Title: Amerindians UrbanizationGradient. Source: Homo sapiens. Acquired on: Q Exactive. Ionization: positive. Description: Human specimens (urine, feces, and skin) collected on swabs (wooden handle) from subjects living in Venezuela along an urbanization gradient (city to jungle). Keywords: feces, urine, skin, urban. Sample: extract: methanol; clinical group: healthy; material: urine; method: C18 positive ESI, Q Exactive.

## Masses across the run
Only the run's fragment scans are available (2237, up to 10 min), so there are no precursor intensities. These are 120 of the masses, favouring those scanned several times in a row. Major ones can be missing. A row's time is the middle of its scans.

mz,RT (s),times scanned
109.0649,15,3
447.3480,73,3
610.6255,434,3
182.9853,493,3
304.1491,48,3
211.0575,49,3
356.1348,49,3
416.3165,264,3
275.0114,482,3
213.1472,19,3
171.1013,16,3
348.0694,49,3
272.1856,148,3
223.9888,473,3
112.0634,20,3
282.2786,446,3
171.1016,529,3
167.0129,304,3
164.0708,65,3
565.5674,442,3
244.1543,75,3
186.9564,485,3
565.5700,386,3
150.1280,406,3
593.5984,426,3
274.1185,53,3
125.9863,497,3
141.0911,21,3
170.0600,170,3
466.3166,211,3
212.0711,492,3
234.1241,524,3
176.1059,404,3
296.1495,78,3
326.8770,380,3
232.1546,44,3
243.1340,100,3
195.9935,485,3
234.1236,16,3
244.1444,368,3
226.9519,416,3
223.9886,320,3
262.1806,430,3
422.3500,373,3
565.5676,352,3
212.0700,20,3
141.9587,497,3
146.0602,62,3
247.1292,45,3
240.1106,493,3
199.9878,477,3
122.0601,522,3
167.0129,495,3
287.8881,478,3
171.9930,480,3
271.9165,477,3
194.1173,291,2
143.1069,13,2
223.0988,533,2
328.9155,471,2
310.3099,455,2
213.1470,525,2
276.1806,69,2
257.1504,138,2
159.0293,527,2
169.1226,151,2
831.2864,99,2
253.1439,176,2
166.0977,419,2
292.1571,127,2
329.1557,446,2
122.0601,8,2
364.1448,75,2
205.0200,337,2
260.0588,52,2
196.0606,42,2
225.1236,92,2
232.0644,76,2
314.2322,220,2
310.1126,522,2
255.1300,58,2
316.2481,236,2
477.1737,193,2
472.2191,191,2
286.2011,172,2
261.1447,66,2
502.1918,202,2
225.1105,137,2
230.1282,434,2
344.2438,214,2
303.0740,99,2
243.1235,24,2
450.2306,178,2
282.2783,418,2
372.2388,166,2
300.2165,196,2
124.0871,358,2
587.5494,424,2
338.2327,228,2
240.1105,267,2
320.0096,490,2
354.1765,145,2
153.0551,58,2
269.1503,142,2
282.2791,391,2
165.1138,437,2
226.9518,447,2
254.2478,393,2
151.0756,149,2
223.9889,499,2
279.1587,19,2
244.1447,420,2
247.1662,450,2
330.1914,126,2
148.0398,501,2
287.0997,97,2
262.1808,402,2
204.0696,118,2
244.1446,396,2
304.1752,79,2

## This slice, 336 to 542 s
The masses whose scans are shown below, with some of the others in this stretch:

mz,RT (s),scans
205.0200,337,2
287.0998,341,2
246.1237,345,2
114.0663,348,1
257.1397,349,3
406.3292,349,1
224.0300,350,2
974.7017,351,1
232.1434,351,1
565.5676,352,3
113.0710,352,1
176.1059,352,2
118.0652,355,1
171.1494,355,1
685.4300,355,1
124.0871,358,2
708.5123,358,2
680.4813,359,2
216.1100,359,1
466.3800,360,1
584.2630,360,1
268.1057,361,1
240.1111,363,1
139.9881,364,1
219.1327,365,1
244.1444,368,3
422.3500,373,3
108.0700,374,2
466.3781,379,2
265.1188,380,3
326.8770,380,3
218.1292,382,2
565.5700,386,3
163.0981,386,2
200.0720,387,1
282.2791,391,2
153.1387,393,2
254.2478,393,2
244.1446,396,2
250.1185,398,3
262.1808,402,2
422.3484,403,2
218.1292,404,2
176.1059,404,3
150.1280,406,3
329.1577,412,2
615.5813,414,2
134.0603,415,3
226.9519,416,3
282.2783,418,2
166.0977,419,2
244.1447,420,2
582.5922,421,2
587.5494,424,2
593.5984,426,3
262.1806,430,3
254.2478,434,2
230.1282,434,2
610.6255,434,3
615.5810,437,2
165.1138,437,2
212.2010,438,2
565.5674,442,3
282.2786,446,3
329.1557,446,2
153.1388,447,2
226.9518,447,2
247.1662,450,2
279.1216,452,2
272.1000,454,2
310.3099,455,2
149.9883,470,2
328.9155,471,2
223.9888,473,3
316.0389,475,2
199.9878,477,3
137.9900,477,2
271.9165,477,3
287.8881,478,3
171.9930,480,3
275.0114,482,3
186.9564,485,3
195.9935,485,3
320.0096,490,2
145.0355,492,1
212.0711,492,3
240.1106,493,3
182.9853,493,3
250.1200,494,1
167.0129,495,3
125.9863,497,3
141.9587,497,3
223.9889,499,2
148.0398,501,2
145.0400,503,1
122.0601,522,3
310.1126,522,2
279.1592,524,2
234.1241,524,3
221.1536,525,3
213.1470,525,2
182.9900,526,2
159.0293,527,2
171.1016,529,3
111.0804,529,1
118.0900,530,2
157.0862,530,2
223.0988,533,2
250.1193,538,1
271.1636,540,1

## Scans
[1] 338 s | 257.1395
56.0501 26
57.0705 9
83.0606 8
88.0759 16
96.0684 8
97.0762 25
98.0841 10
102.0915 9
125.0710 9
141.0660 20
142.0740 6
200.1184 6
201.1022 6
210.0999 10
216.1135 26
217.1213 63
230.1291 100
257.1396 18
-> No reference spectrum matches. Formula candidates: C14H17N4O+, score 0.40. Losses from the precursor: HCN to 230.1291. Low-mass fragments fit 97.0762 C5H9N2+, 88.0759 C4H10NO+, 83.0606 C4H7N2+, 57.0705 C4H9+, 56.0501 C3H6N+.

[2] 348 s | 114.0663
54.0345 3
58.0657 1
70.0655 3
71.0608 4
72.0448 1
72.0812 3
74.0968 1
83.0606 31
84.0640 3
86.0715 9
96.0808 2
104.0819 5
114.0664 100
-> Ion C4H8N3O+, likely [M+H]+ of C4H7N3O; structure open.

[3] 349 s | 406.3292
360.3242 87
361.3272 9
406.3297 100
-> Ion formula probably C23H45NNaO3+.
Assigned peaks:
- 406.3297 C23H45NNaO3+ precursor
- 360.3242 C22H43NNaO+ (CH2O2 lost)

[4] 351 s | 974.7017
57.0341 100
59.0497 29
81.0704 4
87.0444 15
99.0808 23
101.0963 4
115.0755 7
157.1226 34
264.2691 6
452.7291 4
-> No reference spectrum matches. No confident formula. Low-mass fragments fit 99.0808 C6H11O+, 87.0444 C4H7O2+, 59.0497 C3H7O+, 57.0341 C3H5O+.

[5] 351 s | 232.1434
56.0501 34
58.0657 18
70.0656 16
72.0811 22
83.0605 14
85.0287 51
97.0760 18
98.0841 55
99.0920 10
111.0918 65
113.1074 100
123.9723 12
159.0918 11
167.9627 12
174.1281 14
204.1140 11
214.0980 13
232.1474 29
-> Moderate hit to Aminopyrine, Cc1c(N(C)C)c(=O)n(-c2ccccc2)n1C; C13H17N3O as [M+H]+. The formula is firmer than the structure. Belongs to Organoheterocyclic compounds / Azoles.
Assigned peaks:
- 232.1474 C13H18N3O+ precursor
- 159.0918 C10H11N2+ (C3H7NO lost)
- 113.1074 C6H13N2+
- 111.0918 C6H11N2+
- 99.0920 C5H11N2+
- 97.0760 C5H9N2+
- 83.0605 C4H7N2+
- 72.0811 C4H10N+
- 70.0656 C4H8N+
- 58.0657 C3H8N+
- 56.0501 C3H6N+

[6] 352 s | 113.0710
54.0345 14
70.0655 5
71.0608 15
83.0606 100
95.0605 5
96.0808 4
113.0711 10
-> Ion C5H9N2O+, likely [M+H]+ of C5H8N2O; structure open.
Assigned peaks:
- 113.0711 C5H9N2O+ precursor
- 95.0605 C5H7N2+ (H2O lost)
- 83.0606 C4H7N2+ (CH2O lost)
- 71.0608 C3H7N2+ (C2H2O lost)
- 70.0655 C4H8N+ (HNCO lost)
- 54.0345 C3H4N+ (C2H5NO lost)

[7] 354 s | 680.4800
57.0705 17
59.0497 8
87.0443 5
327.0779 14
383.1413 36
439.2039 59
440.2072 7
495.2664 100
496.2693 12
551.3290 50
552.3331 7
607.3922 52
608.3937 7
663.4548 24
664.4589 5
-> [M+NH4]+ of C42H63O4P, probably Tris(2,4-di-tert-butylphenyl)phosphate, CC(C)(C)c1ccc(OP(=O)(Oc2ccc(C(C)(C)C)cc2C(C)(C)C)Oc2ccc(C(C)(C)C)cc2C(C)(C)C)c(C(C)(C)C)c1.
Assigned peaks:
- 663.4548 C42H64O4P+ (NH3 lost)
- 607.3922 C38H56O4P+ (C4H11N lost)
- 551.3290 C34H48O4P+
- 495.2664 C30H40O4P+
- 439.2039 C26H32O4P+
- 383.1413 C22H24O4P+
- 327.0779 C18H16O4P+
- 59.0497 C3H7O+
- 57.0705 C4H9+ (piece *C(C)(C)C)
Candidates for C42H63O4P [M+NH4]+, with the chance of each:
- Tris(2,4-di-tert-butylphenyl)phosphate, CC(C)(C)c1ccc(OP(=O)(Oc2ccc(C(C)(C)C)cc2C(C)(C)C)Oc2ccc(C(C)(C)C)cc2C(C)(C)C)c(C(C)(C)C)c1 86%
- something else 14%

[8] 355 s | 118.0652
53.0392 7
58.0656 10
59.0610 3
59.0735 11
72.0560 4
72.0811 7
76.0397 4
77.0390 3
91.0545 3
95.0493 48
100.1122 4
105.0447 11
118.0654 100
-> The ion is C8H8N+.

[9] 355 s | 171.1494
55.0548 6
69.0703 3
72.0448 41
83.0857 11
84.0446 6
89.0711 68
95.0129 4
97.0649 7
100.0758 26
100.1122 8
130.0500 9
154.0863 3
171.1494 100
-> [M+H]+ of C9H18N2O; a weak lead is 3-Cyclohexyl-1,1-dimethylurea, CN(C)C(=O)NC1CCCCC1 or something close to it.
Assigned peaks:
- 171.1494 C9H19N2O+ precursor
- 100.1122 C6H14N+ (C3H5NO lost)
- 100.0758 C5H10NO+ (C4H9N lost)
- 97.0649 C6H9O+ (C3H10N2 lost)
- 89.0711 C3H9N2O+ (C6H10 lost)
- 84.0446 C4H6NO+ (C5H13N lost)
- 83.0857 C6H11+ (C3H8N2O lost)
- 72.0448 C3H6NO+ (C6H13N lost)
- 69.0703 C5H9+
- 55.0548 C4H7+
Candidates for C9H18N2O [M+H]+, with the chance of each:
- 3-Cyclohexyl-1,1-dimethylurea, CN(C)C(=O)NC1CCCCC1 46%
- something else 54%

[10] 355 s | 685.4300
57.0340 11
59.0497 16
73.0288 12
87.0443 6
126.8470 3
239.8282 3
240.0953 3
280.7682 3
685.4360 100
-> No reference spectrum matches. No confident formula. Low-mass fragments fit 87.0443 C4H7O2+, 73.0288 C3H5O2+, 59.0497 C3H7O+, 57.0340 C3H5O+.

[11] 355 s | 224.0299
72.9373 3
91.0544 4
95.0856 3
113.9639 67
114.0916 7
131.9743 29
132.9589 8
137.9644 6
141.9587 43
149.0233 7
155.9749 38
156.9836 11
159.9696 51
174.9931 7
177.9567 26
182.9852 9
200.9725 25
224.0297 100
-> Likely inorganic or metal-containing ion.

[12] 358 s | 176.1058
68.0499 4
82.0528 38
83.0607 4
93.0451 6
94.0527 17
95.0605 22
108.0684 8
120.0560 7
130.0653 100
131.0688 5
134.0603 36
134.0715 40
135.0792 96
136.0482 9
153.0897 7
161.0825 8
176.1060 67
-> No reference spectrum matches. No confident formula. Low-mass fragments fit 130.0653 C9H8N+.

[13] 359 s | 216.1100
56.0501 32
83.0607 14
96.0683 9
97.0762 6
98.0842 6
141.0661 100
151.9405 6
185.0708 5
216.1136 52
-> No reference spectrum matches. Formula candidates: C7H14N5O3+, score 0.08. Low-mass fragments fit 141.0661 C6H9N2O2+, 97.0762 C5H9N2+, 83.0607 C4H7N2+, 56.0501 C3H6N+.

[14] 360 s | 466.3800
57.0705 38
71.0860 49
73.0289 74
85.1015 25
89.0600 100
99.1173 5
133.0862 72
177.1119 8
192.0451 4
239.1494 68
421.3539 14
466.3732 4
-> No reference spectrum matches. No confident formula. Low-mass fragments fit 89.0600 C4H9O2+, 85.1015 C6H13+, 73.0289 C3H5O2+, 71.0860 C5H11+, 57.0705 C4H9+.

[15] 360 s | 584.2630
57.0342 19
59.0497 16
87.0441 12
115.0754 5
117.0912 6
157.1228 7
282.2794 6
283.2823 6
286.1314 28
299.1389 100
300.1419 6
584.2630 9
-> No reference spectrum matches. No confident formula. Low-mass fragments fit 157.1228 C9H17O2+, 87.0441 C4H7O2+, 59.0497 C3H7O+, 57.0342 C3H5O+.

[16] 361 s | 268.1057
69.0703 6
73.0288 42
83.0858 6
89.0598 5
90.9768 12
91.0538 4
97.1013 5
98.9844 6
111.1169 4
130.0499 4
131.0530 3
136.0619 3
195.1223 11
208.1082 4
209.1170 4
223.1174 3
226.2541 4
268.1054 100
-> [M+H]+ of C10H13N5O4; best candidate, uncertain: Adenosine, Nc1ncnc2c1ncn2C1OC(CO)C(O)C1O. The call may need more than this one scan.
Assigned peaks:
- 268.1054 C10H14N5O4+ precursor
- 136.0619 C5H6N5+
- 130.0499 C5H8NO3+
- 97.1013 C7H13+
- 91.0538 C7H7+
- 89.0598 C4H9O2+
- 83.0858 C6H11+
- 73.0288 C3H5O2+
- 69.0703 C5H9+
Candidates for C10H13N5O4 [M+H]+, with the chance of each:
- Adenosine, Nc1ncnc2c1ncn2C1OC(CO)C(O)C1O 53%
- something else 47%

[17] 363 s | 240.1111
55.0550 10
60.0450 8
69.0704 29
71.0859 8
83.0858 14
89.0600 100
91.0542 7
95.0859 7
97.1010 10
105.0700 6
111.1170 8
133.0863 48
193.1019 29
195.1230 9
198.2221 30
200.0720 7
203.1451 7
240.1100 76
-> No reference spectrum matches. No confident formula. Low-mass fragments fit 133.0863 C6H13O3+, 105.0700 C8H9+, 97.1010 C7H13+, 95.0859 C7H11+, 91.0542 C7H7+, 89.0600 C4H9O2+, 83.0858 C6H11+, 71.0859 C5H11+, 69.0704 C5H9+, 60.0450 C2H6NO+, 55.0550 C4H7+.

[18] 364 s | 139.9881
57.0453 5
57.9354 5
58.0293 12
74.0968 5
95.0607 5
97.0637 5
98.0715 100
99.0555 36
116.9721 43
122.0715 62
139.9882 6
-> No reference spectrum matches. No confident formula.

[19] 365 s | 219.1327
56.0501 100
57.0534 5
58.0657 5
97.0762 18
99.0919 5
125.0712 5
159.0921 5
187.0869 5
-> [M+H]+ of C12H15N3O, probably Noramidopyrine, CNc1c(C)n(C)n(-c2ccccc2)c1=O. Class: Azoles. What was isolated is the M+1 isotope of that ion.

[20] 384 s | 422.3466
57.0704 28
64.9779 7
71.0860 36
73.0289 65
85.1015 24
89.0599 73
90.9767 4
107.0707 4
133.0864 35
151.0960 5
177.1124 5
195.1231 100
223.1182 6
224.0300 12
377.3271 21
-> Ion C22H48NO6+, likely [M+NH4]+ of C22H44O6; structure open. Class: Carboxylic acids and derivatives.
Assigned peaks:
- 377.3271 C21H45O5+ (CH3NO lost)
- 223.1182 C9H19O6+
- 195.1231 C8H19O5+
- 151.0960 C6H15O4+
- 107.0707 C4H11O3+
- 85.1015 C6H13+
- 73.0289 C3H5O2+
- 71.0860 C5H11+
- 57.0704 C4H9+
Candidates for C22H44O6 [M+NH4]+, with the chance of each:
- CCCCCCCCCCCCCOCCOCCOCCOCCOC=O (in silico) 20%
- something else 80%

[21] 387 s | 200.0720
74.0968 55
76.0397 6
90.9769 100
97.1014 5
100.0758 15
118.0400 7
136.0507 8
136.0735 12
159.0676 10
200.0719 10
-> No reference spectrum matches. No confident formula. Low-mass fragments fit 76.0397 C2H6NO2+.

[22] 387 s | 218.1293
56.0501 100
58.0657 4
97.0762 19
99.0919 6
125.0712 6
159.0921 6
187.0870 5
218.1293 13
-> Noramidopyrine, C12H15N3O, [M+H]+, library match (level 2). SMILES CNc1c(C)n(C)n(-c2ccccc2)c1=O Regioisomers cannot be ruled out by MS2. Compound class: Azoles.
Assigned peaks:
- 218.1293 C12H16N3O+ precursor
- 159.0921 C10H11N2+ (C2H5NO lost)
- 97.0762 C5H9N2+
- 58.0657 C3H8N+
- 56.0501 C3H6N+

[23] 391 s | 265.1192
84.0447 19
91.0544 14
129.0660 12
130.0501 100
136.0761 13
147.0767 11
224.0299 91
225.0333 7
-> C13H16N2O4, seen as [M+H]+; assigned to Phenylacetylglutamine, NC(=O)CCC(NC(=O)Cc1ccccc1)C(=O)O. Class: Carboxylic acids and derivatives.
Assigned peaks:
- 147.0767 C5H11N2O3+ (piece *NC(CCC(N)=O)C(=O)O)
- 136.0761 C8H10NO+ (piece *NC(=O)Cc1ccccc1)
- 130.0501 C5H8NO3+ (piece *C(CCC(N)=O)C(=O)O)
- 129.0660 C5H9N2O2+
- 91.0544 C7H7+ benzyl/tropylium
- 84.0447 C4H6NO+
Candidates for C13H16N2O4 [M+H]+, with the chance of each:
- Phenylacetylglutamine, NC(=O)CCC(NC(=O)Cc1ccccc1)C(=O)O 100%
- something else 0%

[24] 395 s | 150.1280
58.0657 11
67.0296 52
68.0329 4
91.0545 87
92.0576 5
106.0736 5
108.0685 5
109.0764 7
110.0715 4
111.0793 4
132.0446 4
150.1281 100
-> The ion is C10H16N+. Class: Benzene and substituted derivatives.
Assigned peaks:
- 150.1281 C10H16N+ precursor
- 91.0545 C7H7+ (C3H9N lost)
- 58.0657 C3H8N+ (C7H8 lost)

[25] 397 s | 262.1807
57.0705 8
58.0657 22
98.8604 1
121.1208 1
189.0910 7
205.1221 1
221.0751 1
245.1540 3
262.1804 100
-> The ion is C16H24NO2+.
Assigned peaks:
- 262.1804 C16H24NO2+ precursor
- 245.1540 C16H21O2+ (NH3 lost)
- 205.1221 C13H17O2+ (C3H7N lost)
- 189.0910 C12H13O2+ (C4H11N lost)
- 58.0657 C3H8N+
- 57.0705 C4H9+

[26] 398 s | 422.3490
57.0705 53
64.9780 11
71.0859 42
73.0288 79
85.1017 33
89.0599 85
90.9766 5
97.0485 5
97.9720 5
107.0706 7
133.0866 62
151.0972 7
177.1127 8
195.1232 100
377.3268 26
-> Ion C22H48NO6+, likely [M+NH4]+ of C22H44O6; structure open. Class: Carboxylic acids and derivatives.
Assigned peaks:
- 377.3268 C21H45O5+ (CH3NO lost)
- 195.1232 C8H19O5+
- 151.0972 C6H15O4+
- 107.0706 C4H11O3+
- 85.1017 C6H13+
- 73.0288 C3H5O2+
- 71.0859 C5H11+
- 57.0705 C4H9+
Candidates for C22H44O6 [M+NH4]+, with the chance of each:
- CCCCCCCCCCCCCOCCOCCOCCOCCOC=O (in silico) 20%
- something else 80%

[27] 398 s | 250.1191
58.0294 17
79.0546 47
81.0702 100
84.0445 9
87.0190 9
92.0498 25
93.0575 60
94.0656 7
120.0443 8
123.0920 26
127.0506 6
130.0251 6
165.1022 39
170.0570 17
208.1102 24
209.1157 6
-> The ion is C12H16N3O3+.
Assigned peaks:
- 170.0570 C6H8N3O3+ (C6H8 lost)
- 165.1022 C9H13N2O+ (C3H3NO2 lost)
- 130.0251 C3H4N3O3+
- 127.0506 C5H7N2O2+
- 123.0920 C7H11N2+
- 120.0443 C7H6NO+
- 94.0656 C6H8N+
- 93.0575 C6H7N+•
- 92.0498 C6H6N+
- 87.0190 C2H3N2O2+
- 84.0445 C4H6NO+
- 81.0702 C6H9+
- 79.0546 C6H7+
- 58.0294 C2H4NO+

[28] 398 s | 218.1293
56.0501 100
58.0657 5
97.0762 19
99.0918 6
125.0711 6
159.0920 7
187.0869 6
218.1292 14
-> Level 2: Noramidopyrine | C12H15N3O | [M+H]+ | CNc1c(C)n(C)n(-c2ccccc2)c1=O.
Assigned peaks:
- 218.1292 C12H16N3O+ precursor
- 159.0920 C10H11N2+ (C2H5NO lost)
- 97.0762 C5H9N2+
- 58.0657 C3H8N+
- 56.0501 C3H6N+

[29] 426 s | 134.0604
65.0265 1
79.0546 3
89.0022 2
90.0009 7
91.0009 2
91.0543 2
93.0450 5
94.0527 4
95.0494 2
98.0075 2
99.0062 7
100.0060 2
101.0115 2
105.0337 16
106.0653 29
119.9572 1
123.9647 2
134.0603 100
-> Ion C8H8NO+, likely [M+H]+ of C8H7NO; structure open.
Assigned peaks:
- 134.0603 C8H8NO+ precursor
- 106.0653 C7H8N+ (CO lost)
- 105.0337 C7H5O+ (CH3N lost)
- 95.0494 C6H7O+ (C2HN lost)
- 91.0543 C7H7+ (HNCO lost)
- 79.0546 C6H7+ (C2HNO lost)
Candidates for C8H7NO [M+H]+, with the chance of each:
- 2-Oxindole, O=C1Cc2ccccc2N1 31%
- Isoindolin-1-one, OC1=NCc2ccccc21 10%
- 3-hydroxyindole, Oc1c[nH]c2ccccc12 9%
- something else 50%

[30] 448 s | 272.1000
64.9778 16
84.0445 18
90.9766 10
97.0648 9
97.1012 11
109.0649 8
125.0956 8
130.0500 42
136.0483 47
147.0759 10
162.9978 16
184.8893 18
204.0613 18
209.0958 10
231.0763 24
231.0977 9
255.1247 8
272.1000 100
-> Ion C12H15N3NaO3+, likely [M+Na]+ of C12H15N3O3; structure open. Another ion of the same compound would help confirm this.
Assigned peaks:
- 272.1000 C12H15N3NaO3+ precursor
- 231.0977 C10H14N3NaO2+•
- 231.0763 C12H11N2O3+
- 147.0759 C5H11N2O3+
- 136.0483 C4H7N3NaO+
- 130.0500 C5H8NO3+
- 125.0956 C8H13O+
- 109.0649 C7H9O+
- 97.1012 C7H13+
- 97.0648 C6H9O+
- 84.0445 C4H6NO+

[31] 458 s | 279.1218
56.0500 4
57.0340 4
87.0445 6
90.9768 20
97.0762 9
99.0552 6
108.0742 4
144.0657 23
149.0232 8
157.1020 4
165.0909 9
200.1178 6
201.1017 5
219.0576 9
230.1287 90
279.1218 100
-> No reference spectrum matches. No confident formula. Low-mass fragments fit 144.0657 C6H10NO3+, 99.0552 C4H7N2O+, 97.0762 C5H9N2+, 87.0445 C4H7O2+.

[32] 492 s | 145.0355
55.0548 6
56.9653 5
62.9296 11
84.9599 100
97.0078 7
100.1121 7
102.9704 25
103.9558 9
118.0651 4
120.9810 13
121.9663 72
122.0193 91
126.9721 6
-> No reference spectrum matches. No confident formula.

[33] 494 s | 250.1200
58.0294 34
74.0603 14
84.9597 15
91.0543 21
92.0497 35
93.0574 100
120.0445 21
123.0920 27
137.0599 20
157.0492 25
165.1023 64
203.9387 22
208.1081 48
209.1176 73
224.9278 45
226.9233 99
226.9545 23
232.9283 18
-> Ion C12H16N3O3+, likely [M+H]+ of C12H15N3O3; structure open.
Assigned peaks:
- 208.1081 C10H14N3O2+ (C2H2O lost)
- 165.1023 C9H13N2O+ (C3H3NO2 lost)
- 157.0492 C5H7N3O3+•
- 137.0599 C8H9O2+
- 123.0920 C7H11N2+
- 120.0445 C7H6NO+
- 93.0574 C6H7N+•
- 92.0497 C6H6N+
- 91.0543 C7H7+
- 74.0603 C3H8NO+
- 58.0294 C2H4NO+

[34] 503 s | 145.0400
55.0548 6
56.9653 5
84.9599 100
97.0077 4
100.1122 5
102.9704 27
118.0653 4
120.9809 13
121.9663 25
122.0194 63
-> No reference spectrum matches. No confident formula. Low-mass fragments fit 55.0548 C4H7+.

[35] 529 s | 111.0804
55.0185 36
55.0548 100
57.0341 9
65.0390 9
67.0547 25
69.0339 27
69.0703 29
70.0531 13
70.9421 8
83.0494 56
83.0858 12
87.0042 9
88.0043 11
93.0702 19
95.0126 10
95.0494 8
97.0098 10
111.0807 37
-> The ion is C7H11O+.
Assigned peaks:
- 111.0807 C7H11O+ precursor
- 95.0494 C6H7O+ (CH4 lost)
- 93.0702 C7H9+ (H2O lost)
- 83.0858 C6H11+ (CO lost)
- 83.0494 C5H7O+ (C2H4 lost)
- 69.0703 C5H9+ (C2H2O lost)
- 69.0339 C4H5O+ (C3H6 lost)
- 67.0547 C5H7+ (C2H4O lost)
- 65.0390 C5H5+ (C2H6O lost)
- 57.0341 C3H5O+ (C4H6 lost)
- 55.0548 C4H7+ (C3H4O lost)
- 55.0185 C3H3O+ (C4H8 lost)

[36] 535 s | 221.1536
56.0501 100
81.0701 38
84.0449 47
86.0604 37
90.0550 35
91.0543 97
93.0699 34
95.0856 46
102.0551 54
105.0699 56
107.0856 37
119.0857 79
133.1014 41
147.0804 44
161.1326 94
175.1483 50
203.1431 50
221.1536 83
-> The ion is C14H21O2+.
Assigned peaks:
- 221.1536 C14H21O2+ precursor
- 203.1431 C14H19O+ (H2O lost)
- 175.1483 C13H19+ (CH2O2 lost)
- 161.1326 C12H17+ (C2H4O2 lost)
- 147.0804 C10H11O+ (C4H10O lost)
- 133.1014 C10H13+ (C4H8O2 lost)
- 119.0857 C9H11+
- 107.0856 C8H11+
- 105.0699 C8H9+
- 95.0856 C7H11+
- 93.0699 C7H9+
- 91.0543 C7H7+
- 81.0701 C6H9+

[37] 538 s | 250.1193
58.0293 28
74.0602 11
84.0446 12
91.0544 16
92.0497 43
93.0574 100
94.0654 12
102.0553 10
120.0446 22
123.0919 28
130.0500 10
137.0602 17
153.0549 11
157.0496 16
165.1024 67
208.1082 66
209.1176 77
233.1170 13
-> Ion C12H16N3O3+, likely [M+H]+ of C12H15N3O3; structure open.
Assigned peaks:
- 233.1170 C12H15N3O2+•
- 208.1082 C10H14N3O2+ (C2H2O lost)
- 165.1024 C9H13N2O+ (C3H3NO2 lost)
- 153.0549 C8H9O3+ (C4H7N3 lost)
- 137.0602 C8H9O2+
- 130.0500 C5H8NO3+
- 123.0919 C7H11N2+
- 120.0446 C7H6NO+
- 102.0553 C4H8NO2+
- 94.0654 C6H8N+
- 93.0574 C6H7N+•
- 92.0497 C6H6N+
- 91.0544 C7H7+
- 84.0446 C4H6NO+
- 74.0602 C3H8NO+
- 58.0293 C2H4NO+

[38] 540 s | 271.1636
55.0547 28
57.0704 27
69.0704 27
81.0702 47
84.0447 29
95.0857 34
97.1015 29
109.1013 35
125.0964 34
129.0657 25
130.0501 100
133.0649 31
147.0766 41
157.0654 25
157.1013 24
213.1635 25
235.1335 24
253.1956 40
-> A weak lead: FA 8:1 amide of glutamine, C13H22N2O4, [M+H]+. A better scan would help confirm this.
Assigned peaks:
- 157.1013 C12H13+
- 157.0654 C11H9O+
- 147.0766 C5H11N2O3+
- 133.0649 C9H9O+
- 130.0501 C5H8NO3+
- 129.0657 C5H9N2O2+
- 125.0964 C8H13O+
- 109.1013 C8H13+
- 97.1015 C7H13+
- 95.0857 C7H11+
- 84.0447 C4H6NO+
- 81.0702 C6H9+
- 69.0704 C5H9+
- 57.0704 C4H9+
- 55.0547 C4H7+

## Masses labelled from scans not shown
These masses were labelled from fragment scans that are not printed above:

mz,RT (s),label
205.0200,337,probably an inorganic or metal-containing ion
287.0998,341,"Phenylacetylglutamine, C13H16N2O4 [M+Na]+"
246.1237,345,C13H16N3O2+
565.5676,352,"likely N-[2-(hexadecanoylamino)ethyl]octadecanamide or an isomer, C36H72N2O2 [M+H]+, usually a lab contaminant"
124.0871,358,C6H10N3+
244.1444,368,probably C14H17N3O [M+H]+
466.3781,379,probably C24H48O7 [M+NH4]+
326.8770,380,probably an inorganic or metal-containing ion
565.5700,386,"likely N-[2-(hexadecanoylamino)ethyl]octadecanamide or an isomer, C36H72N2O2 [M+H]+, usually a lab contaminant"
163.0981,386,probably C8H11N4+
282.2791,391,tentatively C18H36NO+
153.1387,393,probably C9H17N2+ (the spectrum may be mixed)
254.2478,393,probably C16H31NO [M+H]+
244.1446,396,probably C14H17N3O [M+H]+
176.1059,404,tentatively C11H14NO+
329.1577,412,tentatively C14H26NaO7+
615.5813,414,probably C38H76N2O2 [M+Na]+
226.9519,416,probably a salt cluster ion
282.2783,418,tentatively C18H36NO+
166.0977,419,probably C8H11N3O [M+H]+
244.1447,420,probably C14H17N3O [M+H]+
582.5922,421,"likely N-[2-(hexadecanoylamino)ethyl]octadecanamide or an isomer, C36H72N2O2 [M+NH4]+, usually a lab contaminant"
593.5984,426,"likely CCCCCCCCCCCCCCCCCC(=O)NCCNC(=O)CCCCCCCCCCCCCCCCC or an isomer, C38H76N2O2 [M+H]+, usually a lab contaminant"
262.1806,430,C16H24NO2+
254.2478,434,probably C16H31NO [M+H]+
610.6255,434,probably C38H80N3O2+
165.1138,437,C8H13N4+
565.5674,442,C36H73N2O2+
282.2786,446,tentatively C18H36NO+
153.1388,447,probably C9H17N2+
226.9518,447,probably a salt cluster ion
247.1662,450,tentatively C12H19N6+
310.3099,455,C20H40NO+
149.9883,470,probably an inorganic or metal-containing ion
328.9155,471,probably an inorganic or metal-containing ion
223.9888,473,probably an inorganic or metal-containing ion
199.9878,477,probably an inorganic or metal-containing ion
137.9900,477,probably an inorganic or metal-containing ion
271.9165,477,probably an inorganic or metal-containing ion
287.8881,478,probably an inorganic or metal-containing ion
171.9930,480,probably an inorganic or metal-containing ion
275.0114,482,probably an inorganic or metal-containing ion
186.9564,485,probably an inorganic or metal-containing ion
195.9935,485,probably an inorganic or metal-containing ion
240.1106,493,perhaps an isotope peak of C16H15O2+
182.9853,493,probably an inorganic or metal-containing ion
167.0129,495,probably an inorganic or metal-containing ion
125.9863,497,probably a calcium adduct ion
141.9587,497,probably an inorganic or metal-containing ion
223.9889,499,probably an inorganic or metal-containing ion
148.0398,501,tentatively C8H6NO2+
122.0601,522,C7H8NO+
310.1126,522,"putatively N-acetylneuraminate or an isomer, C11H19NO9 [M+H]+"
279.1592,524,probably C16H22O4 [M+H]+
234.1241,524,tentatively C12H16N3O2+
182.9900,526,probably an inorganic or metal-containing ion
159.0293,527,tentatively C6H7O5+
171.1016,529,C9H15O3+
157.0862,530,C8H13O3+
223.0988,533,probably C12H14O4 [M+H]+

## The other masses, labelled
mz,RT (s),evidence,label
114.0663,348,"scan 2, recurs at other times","probably C4H7N3O [M+H]+ (perhaps background, or a peak's tail)"
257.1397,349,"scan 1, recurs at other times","unknown (perhaps background, or a peak's tail)"
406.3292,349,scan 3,tentatively C23H45NNaO3+
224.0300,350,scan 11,probably an inorganic or metal-containing ion
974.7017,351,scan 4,unknown
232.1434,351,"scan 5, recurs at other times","tentatively Aminopyrine or an isomer, C13H17N3O [M+H]+ (perhaps background, or a peak's tail)"
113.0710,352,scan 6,probably C5H8N2O [M+H]+
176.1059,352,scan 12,unknown
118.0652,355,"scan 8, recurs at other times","probably C8H8N+ (perhaps background, or a peak's tail)"
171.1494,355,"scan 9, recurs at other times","tentatively 3-Cyclohexyl-1,1-dimethylurea or an isomer, C9H18N2O [M+H]+ (perhaps background, or a peak's tail)"
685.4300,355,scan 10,unknown
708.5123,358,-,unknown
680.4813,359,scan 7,"likely Tris(2,4-di-tert-butylphenyl)phosphate, C42H63O4P [M+NH4]+, usually a lab contaminant"
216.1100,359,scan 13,unknown
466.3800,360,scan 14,unknown
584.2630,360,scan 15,unknown
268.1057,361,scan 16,"tentatively Adenosine, C10H13N5O4 [M+H]+"
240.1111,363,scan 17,unknown
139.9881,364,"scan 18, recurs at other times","unknown (perhaps background, or a peak's tail)"
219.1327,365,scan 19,perhaps an isotope peak of C12H16N3O+
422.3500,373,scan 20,probably C22H44O6 [M+NH4]+
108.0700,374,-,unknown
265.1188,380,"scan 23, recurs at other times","Phenylacetylglutamine, C13H16N2O4 [M+H]+ (perhaps background, or a peak's tail)"
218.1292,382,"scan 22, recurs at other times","putatively Noramidopyrine, C12H15N3O [M+H]+ (perhaps background, or a peak's tail)"
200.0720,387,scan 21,unknown
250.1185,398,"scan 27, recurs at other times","C12H16N3O3+ (perhaps background, or a peak's tail)"
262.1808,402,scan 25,C16H24NO2+
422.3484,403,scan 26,probably C22H44O6 [M+NH4]+
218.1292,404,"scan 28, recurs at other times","putatively Noramidopyrine, C12H15N3O [M+H]+ (perhaps background, or a peak's tail)"
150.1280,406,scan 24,C10H16N+
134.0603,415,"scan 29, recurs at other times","probably C8H7NO [M+H]+ (perhaps background, or a peak's tail)"
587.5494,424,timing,"probably [M+Na]+ of the molecule that gives 582.5922 (likely N-[2-(hexadecanoylamino)ethyl]octadecanamide or an isomer), usually a lab contaminant"
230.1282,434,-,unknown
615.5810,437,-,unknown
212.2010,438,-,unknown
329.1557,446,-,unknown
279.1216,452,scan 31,unknown
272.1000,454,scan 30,probably C12H15N3O3 [M+Na]+
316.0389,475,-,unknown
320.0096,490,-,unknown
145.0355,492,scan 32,unknown
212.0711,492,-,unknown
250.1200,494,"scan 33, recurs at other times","probably C12H15N3O3 [M+H]+ (perhaps background, or a peak's tail)"
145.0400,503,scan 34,unknown
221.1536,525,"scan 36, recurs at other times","C14H21O2+ (perhaps background, or a peak's tail)"
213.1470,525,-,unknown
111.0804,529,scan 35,C7H11O+
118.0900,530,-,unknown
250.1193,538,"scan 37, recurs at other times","probably C12H15N3O3 [M+H]+ (perhaps background, or a peak's tail)"
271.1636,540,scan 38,"tentatively FA 8:1 amide of glutamine, C13H22N2O4 [M+H]+"

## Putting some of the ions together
- At 421 s, 2 masses probably come from one molecule, likely N-[2-(hexadecanoylamino)ethyl]octadecanamide or an isomer (C36H72N2O2), usually a lab contaminant: 582.5922 [M+NH4]+ and 587.5494 [M+Na]+.